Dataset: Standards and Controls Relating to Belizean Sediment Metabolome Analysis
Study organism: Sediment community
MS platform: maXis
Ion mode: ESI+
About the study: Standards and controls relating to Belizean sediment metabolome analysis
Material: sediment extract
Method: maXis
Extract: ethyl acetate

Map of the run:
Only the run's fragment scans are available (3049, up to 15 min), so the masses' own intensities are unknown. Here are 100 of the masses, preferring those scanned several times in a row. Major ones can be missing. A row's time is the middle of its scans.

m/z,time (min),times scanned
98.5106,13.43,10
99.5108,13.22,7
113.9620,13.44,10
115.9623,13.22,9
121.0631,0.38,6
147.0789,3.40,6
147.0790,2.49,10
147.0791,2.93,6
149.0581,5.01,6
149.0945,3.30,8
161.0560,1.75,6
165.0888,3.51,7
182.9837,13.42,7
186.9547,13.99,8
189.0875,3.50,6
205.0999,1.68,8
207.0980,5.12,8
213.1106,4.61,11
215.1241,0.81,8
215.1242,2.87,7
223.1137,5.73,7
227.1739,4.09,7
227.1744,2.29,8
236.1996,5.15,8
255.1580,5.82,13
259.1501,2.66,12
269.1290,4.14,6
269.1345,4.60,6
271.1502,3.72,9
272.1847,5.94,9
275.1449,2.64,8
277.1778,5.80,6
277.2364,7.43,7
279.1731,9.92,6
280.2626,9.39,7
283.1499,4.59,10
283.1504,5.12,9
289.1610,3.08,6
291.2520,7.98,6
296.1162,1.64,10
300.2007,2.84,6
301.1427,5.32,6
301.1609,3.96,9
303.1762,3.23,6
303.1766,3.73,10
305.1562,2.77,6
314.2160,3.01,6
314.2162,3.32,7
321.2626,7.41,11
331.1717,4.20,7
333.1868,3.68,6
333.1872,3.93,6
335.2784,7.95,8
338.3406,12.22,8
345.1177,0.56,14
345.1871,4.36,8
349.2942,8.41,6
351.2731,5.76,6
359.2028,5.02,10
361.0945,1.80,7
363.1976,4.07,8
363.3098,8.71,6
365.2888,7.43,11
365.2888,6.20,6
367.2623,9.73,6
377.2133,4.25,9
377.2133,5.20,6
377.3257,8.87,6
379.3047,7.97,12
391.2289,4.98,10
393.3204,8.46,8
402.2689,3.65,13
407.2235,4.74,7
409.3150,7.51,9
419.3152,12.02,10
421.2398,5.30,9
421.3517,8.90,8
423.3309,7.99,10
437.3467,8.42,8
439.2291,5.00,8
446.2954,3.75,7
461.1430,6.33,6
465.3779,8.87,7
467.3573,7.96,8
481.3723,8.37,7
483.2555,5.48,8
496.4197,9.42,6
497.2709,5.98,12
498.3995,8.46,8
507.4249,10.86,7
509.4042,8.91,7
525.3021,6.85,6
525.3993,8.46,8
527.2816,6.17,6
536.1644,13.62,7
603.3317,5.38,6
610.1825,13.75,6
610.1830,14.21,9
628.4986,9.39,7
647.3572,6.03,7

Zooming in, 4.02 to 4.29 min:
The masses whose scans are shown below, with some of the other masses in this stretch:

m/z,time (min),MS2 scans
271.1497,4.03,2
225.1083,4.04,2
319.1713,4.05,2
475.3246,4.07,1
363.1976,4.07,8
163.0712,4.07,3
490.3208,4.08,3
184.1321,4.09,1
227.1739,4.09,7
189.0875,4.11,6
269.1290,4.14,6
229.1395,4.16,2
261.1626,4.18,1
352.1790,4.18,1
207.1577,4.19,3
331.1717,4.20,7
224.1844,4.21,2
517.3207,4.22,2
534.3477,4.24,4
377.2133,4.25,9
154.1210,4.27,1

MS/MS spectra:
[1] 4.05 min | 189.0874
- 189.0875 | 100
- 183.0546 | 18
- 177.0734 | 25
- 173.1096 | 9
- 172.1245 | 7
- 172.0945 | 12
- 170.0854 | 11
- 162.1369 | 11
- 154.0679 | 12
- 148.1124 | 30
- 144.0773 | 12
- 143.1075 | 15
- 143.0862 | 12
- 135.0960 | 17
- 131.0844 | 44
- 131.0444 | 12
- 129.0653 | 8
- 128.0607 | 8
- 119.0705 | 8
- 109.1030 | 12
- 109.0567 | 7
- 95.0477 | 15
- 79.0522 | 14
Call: Losses from the precursor: C2H4O2 to 129.0653. Tentative composition C10H14NaO2+. A better scan would help confirm this. Much of the strong signal is not assigned to this ion.

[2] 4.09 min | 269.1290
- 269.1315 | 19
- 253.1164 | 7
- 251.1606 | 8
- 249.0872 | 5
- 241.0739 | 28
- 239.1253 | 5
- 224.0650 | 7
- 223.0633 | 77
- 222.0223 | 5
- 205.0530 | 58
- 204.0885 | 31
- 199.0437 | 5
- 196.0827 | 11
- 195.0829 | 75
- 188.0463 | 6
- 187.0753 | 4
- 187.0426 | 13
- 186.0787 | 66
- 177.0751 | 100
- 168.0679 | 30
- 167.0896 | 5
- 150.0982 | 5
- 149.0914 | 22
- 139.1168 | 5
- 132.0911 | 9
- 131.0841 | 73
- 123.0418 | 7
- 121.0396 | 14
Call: By mass alone: 149.0914 C5H13N2O3+, 131.0841 C10H11+. No confident formula. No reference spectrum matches.

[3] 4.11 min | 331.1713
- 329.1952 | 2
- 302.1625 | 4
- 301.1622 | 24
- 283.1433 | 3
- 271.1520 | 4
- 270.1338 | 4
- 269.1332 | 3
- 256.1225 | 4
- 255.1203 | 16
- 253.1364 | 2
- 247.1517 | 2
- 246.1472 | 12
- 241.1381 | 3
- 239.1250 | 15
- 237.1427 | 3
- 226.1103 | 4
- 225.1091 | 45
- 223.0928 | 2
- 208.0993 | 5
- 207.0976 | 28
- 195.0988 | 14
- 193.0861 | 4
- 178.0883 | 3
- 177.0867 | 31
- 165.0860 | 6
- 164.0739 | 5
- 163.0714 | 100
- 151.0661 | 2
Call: Tentative composition C12H23N6O5+. May be an in-source fragment. (p = 0.78)

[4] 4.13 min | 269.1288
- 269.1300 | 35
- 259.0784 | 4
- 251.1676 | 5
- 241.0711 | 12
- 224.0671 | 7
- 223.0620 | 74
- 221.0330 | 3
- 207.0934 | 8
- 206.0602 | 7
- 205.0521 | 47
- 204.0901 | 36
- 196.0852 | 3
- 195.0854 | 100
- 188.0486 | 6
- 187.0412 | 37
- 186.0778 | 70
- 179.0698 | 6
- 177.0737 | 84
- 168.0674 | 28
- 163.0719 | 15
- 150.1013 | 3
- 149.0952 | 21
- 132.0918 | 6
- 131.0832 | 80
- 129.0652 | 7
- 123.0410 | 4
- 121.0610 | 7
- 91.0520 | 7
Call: By mass alone: 149.0952 C10H13O+. No confident formula. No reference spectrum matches.

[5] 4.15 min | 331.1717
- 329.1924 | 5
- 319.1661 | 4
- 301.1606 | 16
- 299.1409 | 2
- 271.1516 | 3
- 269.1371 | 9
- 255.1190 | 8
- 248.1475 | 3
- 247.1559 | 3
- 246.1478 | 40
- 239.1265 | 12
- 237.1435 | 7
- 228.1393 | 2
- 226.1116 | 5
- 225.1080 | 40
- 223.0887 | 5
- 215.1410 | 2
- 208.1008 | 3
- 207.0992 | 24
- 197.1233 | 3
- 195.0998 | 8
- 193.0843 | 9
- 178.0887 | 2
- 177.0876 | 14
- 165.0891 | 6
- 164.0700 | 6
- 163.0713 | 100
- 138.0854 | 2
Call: Losses from the precursor: CH2O to 301.1606. Tentative composition C12H23N6O5+. A better scan would help confirm this. (p = 0.76).
Candidates, with the chance of each:
6% COCN(COC)c1nc(NC=O)nc(N(COC)COC)n1 as [M+H]+
4% COCN(CO)c1nc(N(CO)COC)nc(N(CO)COC)n1 as [M+H-H2O]+
3% COCN(CO)c1nc(N(CO)CO)nc(N(COC)COC)n1 as [M+H-H2O]+
87% none of these

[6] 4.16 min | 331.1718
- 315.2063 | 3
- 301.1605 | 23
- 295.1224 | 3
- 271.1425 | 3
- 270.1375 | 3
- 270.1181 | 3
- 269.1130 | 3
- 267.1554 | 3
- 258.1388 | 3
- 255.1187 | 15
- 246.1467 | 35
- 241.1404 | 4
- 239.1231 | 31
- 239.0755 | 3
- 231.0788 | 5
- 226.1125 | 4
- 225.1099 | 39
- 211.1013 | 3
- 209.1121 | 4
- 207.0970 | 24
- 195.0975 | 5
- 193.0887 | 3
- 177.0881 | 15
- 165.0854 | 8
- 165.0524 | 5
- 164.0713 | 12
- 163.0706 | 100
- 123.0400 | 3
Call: Losses from the precursor: CH2O to 301.1605. Tentative composition C12H23N6O5+. A better scan would help confirm this. (p = 0.76).
Candidates, with the chance of each:
6% COCN(COC)c1nc(NC=O)nc(N(COC)COC)n1 as [M+H]+
4% COCN(CO)c1nc(N(CO)COC)nc(N(CO)COC)n1 as [M+H-H2O]+
3% COCN(CO)c1nc(N(CO)CO)nc(N(COC)COC)n1 as [M+H-H2O]+
87% none of these

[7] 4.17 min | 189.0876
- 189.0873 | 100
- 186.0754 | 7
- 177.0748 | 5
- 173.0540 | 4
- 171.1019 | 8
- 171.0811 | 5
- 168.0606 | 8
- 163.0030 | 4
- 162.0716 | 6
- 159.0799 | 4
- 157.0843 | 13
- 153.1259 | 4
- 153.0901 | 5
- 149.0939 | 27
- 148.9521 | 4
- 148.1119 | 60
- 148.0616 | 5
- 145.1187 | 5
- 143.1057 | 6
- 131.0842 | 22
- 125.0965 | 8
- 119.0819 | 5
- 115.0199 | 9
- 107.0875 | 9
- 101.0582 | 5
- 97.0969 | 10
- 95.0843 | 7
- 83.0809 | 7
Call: Tentative composition C10H14NaO2+. A better scan would help confirm this.

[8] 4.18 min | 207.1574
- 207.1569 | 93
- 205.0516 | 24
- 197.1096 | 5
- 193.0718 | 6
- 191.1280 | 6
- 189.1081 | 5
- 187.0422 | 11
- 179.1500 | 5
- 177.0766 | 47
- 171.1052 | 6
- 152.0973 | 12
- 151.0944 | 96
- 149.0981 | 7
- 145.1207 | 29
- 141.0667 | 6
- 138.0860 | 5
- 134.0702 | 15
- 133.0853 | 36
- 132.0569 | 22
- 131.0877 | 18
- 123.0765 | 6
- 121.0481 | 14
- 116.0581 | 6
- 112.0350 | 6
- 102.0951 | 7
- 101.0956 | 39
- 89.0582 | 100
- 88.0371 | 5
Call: Losses from the precursor: C4H8 to 151.0944. By mass alone: 134.0702 C7H8N3+, 133.0853 C6H13O3+, 101.0956 C6H13O+. Commonly read as 133.0853 (polyethylene glycol unit), though other structures fit. No confident formula. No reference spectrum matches.

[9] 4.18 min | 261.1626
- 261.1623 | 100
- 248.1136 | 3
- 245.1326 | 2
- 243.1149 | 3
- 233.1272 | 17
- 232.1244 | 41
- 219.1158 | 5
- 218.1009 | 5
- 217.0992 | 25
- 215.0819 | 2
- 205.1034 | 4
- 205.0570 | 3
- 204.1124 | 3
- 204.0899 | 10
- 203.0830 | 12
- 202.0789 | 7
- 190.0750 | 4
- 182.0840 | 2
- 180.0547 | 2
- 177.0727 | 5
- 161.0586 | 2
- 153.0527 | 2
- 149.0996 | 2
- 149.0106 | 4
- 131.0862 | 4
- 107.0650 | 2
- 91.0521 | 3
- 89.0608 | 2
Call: Losses from the precursor: C3H6 to 219.1158. Tentative composition C20H21+.

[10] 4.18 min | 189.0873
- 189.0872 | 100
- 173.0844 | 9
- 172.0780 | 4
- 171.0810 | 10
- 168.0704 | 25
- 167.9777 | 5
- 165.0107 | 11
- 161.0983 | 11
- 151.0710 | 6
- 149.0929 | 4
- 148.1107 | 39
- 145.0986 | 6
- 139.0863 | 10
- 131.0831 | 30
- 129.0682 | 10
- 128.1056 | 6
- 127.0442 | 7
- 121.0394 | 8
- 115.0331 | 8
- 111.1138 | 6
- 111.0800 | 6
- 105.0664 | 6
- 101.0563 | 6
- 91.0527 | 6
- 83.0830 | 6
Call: Tentative composition C10H14NaO2+. A better scan would help confirm this.

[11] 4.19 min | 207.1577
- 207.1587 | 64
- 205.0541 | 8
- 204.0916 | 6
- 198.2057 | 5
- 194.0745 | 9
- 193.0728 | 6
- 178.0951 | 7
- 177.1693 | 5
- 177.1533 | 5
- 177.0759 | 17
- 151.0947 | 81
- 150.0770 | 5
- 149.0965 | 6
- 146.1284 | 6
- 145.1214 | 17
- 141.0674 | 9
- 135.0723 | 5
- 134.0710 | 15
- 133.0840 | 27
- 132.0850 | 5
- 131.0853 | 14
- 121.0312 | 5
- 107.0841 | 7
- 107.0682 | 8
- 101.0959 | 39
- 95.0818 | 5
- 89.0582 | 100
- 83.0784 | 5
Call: Losses from the precursor: C4H8 to 151.0947. Likely formula C10H22O4 ([M+H]+, ion C10H23O4+). (p = 0.85).
Candidates for C10H22O4 [M+H]+, with the chance of each:
28% Triethylene glycol monobutyl ether, CCCCOCCOCCOCCO
72% none of these

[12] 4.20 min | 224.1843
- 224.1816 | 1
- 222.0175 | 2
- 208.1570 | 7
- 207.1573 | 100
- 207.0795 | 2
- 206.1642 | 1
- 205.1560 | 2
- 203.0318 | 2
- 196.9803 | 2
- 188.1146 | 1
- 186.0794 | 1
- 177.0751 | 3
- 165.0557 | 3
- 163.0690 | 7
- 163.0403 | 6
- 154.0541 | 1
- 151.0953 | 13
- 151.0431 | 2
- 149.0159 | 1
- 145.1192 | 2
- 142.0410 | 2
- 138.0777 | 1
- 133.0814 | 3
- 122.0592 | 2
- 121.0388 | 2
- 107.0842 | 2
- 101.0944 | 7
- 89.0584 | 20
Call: Elutes with scan 11, and together they fit one molecule, C10H22O4, as [M+H]+ there and [M+NH4]+ here. Without that clue: Losses from the precursor: NH3 to 207.1573. No confident formula. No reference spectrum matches.

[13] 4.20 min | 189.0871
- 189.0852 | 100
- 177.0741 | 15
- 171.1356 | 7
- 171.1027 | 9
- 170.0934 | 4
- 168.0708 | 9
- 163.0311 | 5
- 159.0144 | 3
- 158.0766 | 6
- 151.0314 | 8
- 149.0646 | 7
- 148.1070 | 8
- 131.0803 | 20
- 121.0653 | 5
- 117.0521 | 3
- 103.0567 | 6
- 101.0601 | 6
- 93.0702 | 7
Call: By mass alone: 131.0803 C5H11N2O2+. No confident formula. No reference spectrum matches.

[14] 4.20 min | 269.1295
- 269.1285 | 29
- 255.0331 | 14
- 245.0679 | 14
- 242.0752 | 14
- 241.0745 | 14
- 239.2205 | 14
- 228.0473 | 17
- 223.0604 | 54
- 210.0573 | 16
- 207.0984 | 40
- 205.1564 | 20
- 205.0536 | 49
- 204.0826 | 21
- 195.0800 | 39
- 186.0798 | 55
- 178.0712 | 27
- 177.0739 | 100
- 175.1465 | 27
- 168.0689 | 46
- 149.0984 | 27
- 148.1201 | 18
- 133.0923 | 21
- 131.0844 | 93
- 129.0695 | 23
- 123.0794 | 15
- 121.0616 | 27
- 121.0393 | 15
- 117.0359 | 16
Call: By mass alone: 131.0844 C10H11+, 129.0695 C10H9+, 123.0794 C8H11O+. No confident formula. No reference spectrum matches.

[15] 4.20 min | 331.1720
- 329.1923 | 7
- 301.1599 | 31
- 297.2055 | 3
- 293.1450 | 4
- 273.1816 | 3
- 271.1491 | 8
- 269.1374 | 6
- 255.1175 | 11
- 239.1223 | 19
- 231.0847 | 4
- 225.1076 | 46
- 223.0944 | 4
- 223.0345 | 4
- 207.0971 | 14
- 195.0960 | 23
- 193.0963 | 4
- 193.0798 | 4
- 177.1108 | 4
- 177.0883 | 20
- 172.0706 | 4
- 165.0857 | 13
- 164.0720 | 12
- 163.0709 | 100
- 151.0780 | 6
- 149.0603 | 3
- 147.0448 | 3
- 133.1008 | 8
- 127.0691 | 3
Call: Losses from the precursor: CH2O to 301.1599. Tentative composition C12H23N6O5+. A better scan would help confirm this. (p = 0.75).
Candidates, with the chance of each:
6% COCN(COC)c1nc(NC=O)nc(N(COC)COC)n1 as [M+H]+
4% COCN(CO)c1nc(N(CO)COC)nc(N(CO)COC)n1 as [M+H-H2O]+
3% COCN(CO)c1nc(N(CO)CO)nc(N(COC)COC)n1 as [M+H-H2O]+
87% none of these

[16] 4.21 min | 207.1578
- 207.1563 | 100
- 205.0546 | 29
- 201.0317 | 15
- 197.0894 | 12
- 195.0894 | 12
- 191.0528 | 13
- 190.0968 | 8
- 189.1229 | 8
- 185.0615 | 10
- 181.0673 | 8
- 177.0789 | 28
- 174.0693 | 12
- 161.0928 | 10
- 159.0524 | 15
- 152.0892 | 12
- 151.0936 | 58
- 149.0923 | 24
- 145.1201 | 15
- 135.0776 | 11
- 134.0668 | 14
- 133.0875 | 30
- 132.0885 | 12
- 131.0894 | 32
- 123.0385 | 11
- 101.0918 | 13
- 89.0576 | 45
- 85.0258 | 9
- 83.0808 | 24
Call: Losses from the precursor: C4H8 to 151.0936. Tentative composition C10H23O4+. A better scan would help confirm this. Much of the strong signal is not assigned to this ion.

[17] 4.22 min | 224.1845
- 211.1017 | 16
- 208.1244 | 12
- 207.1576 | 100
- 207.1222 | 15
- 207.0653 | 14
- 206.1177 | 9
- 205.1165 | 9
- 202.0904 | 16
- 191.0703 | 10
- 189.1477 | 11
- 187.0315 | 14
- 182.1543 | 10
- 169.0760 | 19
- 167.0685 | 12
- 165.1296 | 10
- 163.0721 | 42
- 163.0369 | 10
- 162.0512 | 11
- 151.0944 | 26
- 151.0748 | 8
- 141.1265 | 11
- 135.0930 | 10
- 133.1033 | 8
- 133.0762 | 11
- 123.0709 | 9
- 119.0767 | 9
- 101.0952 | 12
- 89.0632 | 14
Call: Comes out with scan 11, and the two masses fit one molecule, C10H22O4, as [M+H]+ there and [M+NH4]+ here. Going by this scan only: Losses from the precursor: NH3 to 207.1576, H2O + NH3 to 189.1477. No confident formula. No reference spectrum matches.

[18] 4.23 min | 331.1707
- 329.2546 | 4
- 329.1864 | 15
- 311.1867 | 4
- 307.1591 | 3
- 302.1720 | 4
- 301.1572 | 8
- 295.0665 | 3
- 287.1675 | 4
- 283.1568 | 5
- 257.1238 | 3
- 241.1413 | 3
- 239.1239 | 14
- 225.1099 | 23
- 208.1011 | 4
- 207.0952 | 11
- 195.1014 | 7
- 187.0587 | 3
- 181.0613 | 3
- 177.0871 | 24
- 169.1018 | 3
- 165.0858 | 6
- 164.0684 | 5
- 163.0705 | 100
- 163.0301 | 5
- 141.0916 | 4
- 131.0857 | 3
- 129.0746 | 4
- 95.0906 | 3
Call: Tentative composition C12H23N6O5+. A better scan would help confirm this. (p = 0.71)

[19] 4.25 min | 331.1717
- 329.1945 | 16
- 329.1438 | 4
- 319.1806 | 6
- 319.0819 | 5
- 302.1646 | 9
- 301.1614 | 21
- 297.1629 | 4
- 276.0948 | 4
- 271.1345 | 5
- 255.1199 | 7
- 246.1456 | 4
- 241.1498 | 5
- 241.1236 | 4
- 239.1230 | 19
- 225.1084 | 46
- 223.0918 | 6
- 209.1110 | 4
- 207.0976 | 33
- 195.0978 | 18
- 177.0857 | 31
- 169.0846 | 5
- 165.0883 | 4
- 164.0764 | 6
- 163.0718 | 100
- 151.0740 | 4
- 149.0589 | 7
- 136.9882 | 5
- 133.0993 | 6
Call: Tentative composition C12H23N6O5+. A better scan would help confirm this. (p = 0.76).
Candidates, with the chance of each:
6% COCN(COC)c1nc(NC=O)nc(N(COC)COC)n1 as [M+H]+
4% COCN(CO)c1nc(N(CO)COC)nc(N(CO)COC)n1 as [M+H-H2O]+
3% COCN(CO)c1nc(N(CO)CO)nc(N(COC)COC)n1 as [M+H-H2O]+
87% none of these

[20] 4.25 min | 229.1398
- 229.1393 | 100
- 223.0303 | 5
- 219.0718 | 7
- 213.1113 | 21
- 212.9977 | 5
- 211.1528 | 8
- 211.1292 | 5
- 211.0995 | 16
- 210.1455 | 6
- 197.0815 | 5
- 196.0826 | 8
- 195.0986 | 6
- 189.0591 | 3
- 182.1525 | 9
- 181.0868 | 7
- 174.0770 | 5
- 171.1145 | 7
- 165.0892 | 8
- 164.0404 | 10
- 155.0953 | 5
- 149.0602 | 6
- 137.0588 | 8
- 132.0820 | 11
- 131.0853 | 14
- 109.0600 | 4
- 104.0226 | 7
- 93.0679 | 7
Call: Comes out with scan 11, and together they fit one molecule, C10H22O4, as [M+H]+ there and [M+Na]+ here. So this ion is probably C10H22NaO4+.

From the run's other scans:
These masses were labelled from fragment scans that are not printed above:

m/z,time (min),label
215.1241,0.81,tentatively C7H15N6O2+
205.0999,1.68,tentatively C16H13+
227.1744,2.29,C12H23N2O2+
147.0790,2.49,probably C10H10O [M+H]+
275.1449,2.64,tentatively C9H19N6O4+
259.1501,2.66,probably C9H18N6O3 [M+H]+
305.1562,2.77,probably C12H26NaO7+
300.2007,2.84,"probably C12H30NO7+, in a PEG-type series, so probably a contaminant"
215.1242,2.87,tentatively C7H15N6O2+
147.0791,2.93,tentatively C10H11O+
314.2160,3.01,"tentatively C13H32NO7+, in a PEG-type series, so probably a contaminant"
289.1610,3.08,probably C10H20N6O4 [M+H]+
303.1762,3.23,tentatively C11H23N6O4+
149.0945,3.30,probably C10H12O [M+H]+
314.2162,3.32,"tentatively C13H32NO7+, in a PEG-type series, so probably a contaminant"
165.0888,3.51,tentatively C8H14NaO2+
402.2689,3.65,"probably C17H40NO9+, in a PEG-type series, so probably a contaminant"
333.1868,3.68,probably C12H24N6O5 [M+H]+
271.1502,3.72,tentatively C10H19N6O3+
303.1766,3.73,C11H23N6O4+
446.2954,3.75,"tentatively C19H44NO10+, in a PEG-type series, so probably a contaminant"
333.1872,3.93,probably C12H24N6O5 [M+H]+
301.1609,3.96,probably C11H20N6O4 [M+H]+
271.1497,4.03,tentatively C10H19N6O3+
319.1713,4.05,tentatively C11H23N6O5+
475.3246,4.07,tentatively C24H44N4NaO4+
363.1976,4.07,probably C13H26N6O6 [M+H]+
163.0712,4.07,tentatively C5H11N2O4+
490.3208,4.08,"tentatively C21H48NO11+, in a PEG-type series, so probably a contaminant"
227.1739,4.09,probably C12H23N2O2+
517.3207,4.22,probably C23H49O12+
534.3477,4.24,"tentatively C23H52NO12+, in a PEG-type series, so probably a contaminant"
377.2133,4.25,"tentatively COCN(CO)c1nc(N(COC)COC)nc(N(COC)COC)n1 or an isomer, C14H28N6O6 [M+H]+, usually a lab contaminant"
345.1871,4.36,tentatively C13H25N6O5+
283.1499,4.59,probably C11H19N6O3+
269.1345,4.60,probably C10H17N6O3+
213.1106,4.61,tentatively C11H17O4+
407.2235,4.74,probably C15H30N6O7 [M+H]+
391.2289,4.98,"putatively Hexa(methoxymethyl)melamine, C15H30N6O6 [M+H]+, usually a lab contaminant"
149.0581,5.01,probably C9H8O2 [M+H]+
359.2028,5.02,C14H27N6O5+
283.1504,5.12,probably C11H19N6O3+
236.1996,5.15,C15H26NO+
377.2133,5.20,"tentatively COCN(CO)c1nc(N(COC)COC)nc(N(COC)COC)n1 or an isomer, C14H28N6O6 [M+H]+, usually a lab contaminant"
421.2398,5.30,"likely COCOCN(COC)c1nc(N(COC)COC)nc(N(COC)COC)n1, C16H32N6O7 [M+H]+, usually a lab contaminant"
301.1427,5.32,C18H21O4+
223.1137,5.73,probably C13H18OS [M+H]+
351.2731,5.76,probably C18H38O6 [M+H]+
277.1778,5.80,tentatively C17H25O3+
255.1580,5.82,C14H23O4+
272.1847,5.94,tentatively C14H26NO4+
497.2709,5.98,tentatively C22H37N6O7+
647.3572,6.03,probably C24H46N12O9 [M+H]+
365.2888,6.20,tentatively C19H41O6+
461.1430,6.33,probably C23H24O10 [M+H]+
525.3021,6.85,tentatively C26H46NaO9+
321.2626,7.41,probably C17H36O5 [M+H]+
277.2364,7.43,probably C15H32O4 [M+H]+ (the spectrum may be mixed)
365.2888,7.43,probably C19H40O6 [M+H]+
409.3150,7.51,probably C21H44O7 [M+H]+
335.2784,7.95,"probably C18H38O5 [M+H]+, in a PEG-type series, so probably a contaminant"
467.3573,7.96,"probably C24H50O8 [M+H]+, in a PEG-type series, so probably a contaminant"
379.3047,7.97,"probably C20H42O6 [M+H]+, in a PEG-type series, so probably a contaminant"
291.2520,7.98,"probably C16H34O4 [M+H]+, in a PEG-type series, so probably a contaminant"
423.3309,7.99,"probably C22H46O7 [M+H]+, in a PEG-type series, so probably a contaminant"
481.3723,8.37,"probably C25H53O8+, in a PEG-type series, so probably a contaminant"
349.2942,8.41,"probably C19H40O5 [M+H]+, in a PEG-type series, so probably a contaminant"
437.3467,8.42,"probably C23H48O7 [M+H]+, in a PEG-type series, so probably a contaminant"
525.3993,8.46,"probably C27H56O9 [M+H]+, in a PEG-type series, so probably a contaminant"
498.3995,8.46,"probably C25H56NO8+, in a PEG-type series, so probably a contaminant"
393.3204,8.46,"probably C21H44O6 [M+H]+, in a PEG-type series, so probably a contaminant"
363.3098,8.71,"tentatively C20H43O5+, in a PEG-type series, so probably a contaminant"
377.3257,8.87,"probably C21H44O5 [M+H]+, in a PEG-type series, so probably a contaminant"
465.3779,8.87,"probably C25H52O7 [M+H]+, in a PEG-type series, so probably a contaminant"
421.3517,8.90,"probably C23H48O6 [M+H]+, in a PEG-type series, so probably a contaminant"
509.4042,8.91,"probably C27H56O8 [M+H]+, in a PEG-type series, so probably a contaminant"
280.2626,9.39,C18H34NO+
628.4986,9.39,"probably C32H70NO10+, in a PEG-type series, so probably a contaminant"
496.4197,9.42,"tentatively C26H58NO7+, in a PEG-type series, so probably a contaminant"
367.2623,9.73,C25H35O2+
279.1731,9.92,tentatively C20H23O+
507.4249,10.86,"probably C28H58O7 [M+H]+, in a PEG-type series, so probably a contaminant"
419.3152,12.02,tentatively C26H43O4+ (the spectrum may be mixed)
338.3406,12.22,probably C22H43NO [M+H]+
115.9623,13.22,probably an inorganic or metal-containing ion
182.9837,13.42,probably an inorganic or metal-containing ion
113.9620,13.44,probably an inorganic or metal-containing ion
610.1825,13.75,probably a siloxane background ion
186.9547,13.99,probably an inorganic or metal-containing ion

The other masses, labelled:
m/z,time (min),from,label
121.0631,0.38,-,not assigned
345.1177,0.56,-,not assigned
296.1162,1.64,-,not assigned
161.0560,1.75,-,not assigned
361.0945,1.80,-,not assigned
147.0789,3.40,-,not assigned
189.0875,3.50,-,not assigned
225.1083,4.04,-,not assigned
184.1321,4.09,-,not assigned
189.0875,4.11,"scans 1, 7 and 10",tentatively C10H14NaO2+ (the spectrum may be mixed)
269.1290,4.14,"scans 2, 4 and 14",not assigned
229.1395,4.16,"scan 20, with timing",probably [M+Na]+ of the molecule that gives 207.1577 (C10H22O4)
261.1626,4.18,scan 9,tentatively C20H21+
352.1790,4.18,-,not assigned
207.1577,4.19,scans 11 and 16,probably C10H22O4 [M+H]+
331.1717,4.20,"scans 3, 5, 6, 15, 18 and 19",tentatively C12H23N6O5+
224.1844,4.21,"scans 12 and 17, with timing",probably [M+NH4]+ of the molecule that gives 207.1577 (C10H22O4)
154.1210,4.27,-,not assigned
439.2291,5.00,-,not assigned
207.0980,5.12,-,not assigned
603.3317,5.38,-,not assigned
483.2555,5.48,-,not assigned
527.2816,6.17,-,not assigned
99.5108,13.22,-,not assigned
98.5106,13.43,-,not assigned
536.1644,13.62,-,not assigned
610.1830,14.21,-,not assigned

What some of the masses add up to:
- At 4.19 min, 3 masses probably come from one molecule, C10H22O4: 207.1577 [M+H]+, 229.1395 [M+Na]+ and 224.1844 [M+NH4]+.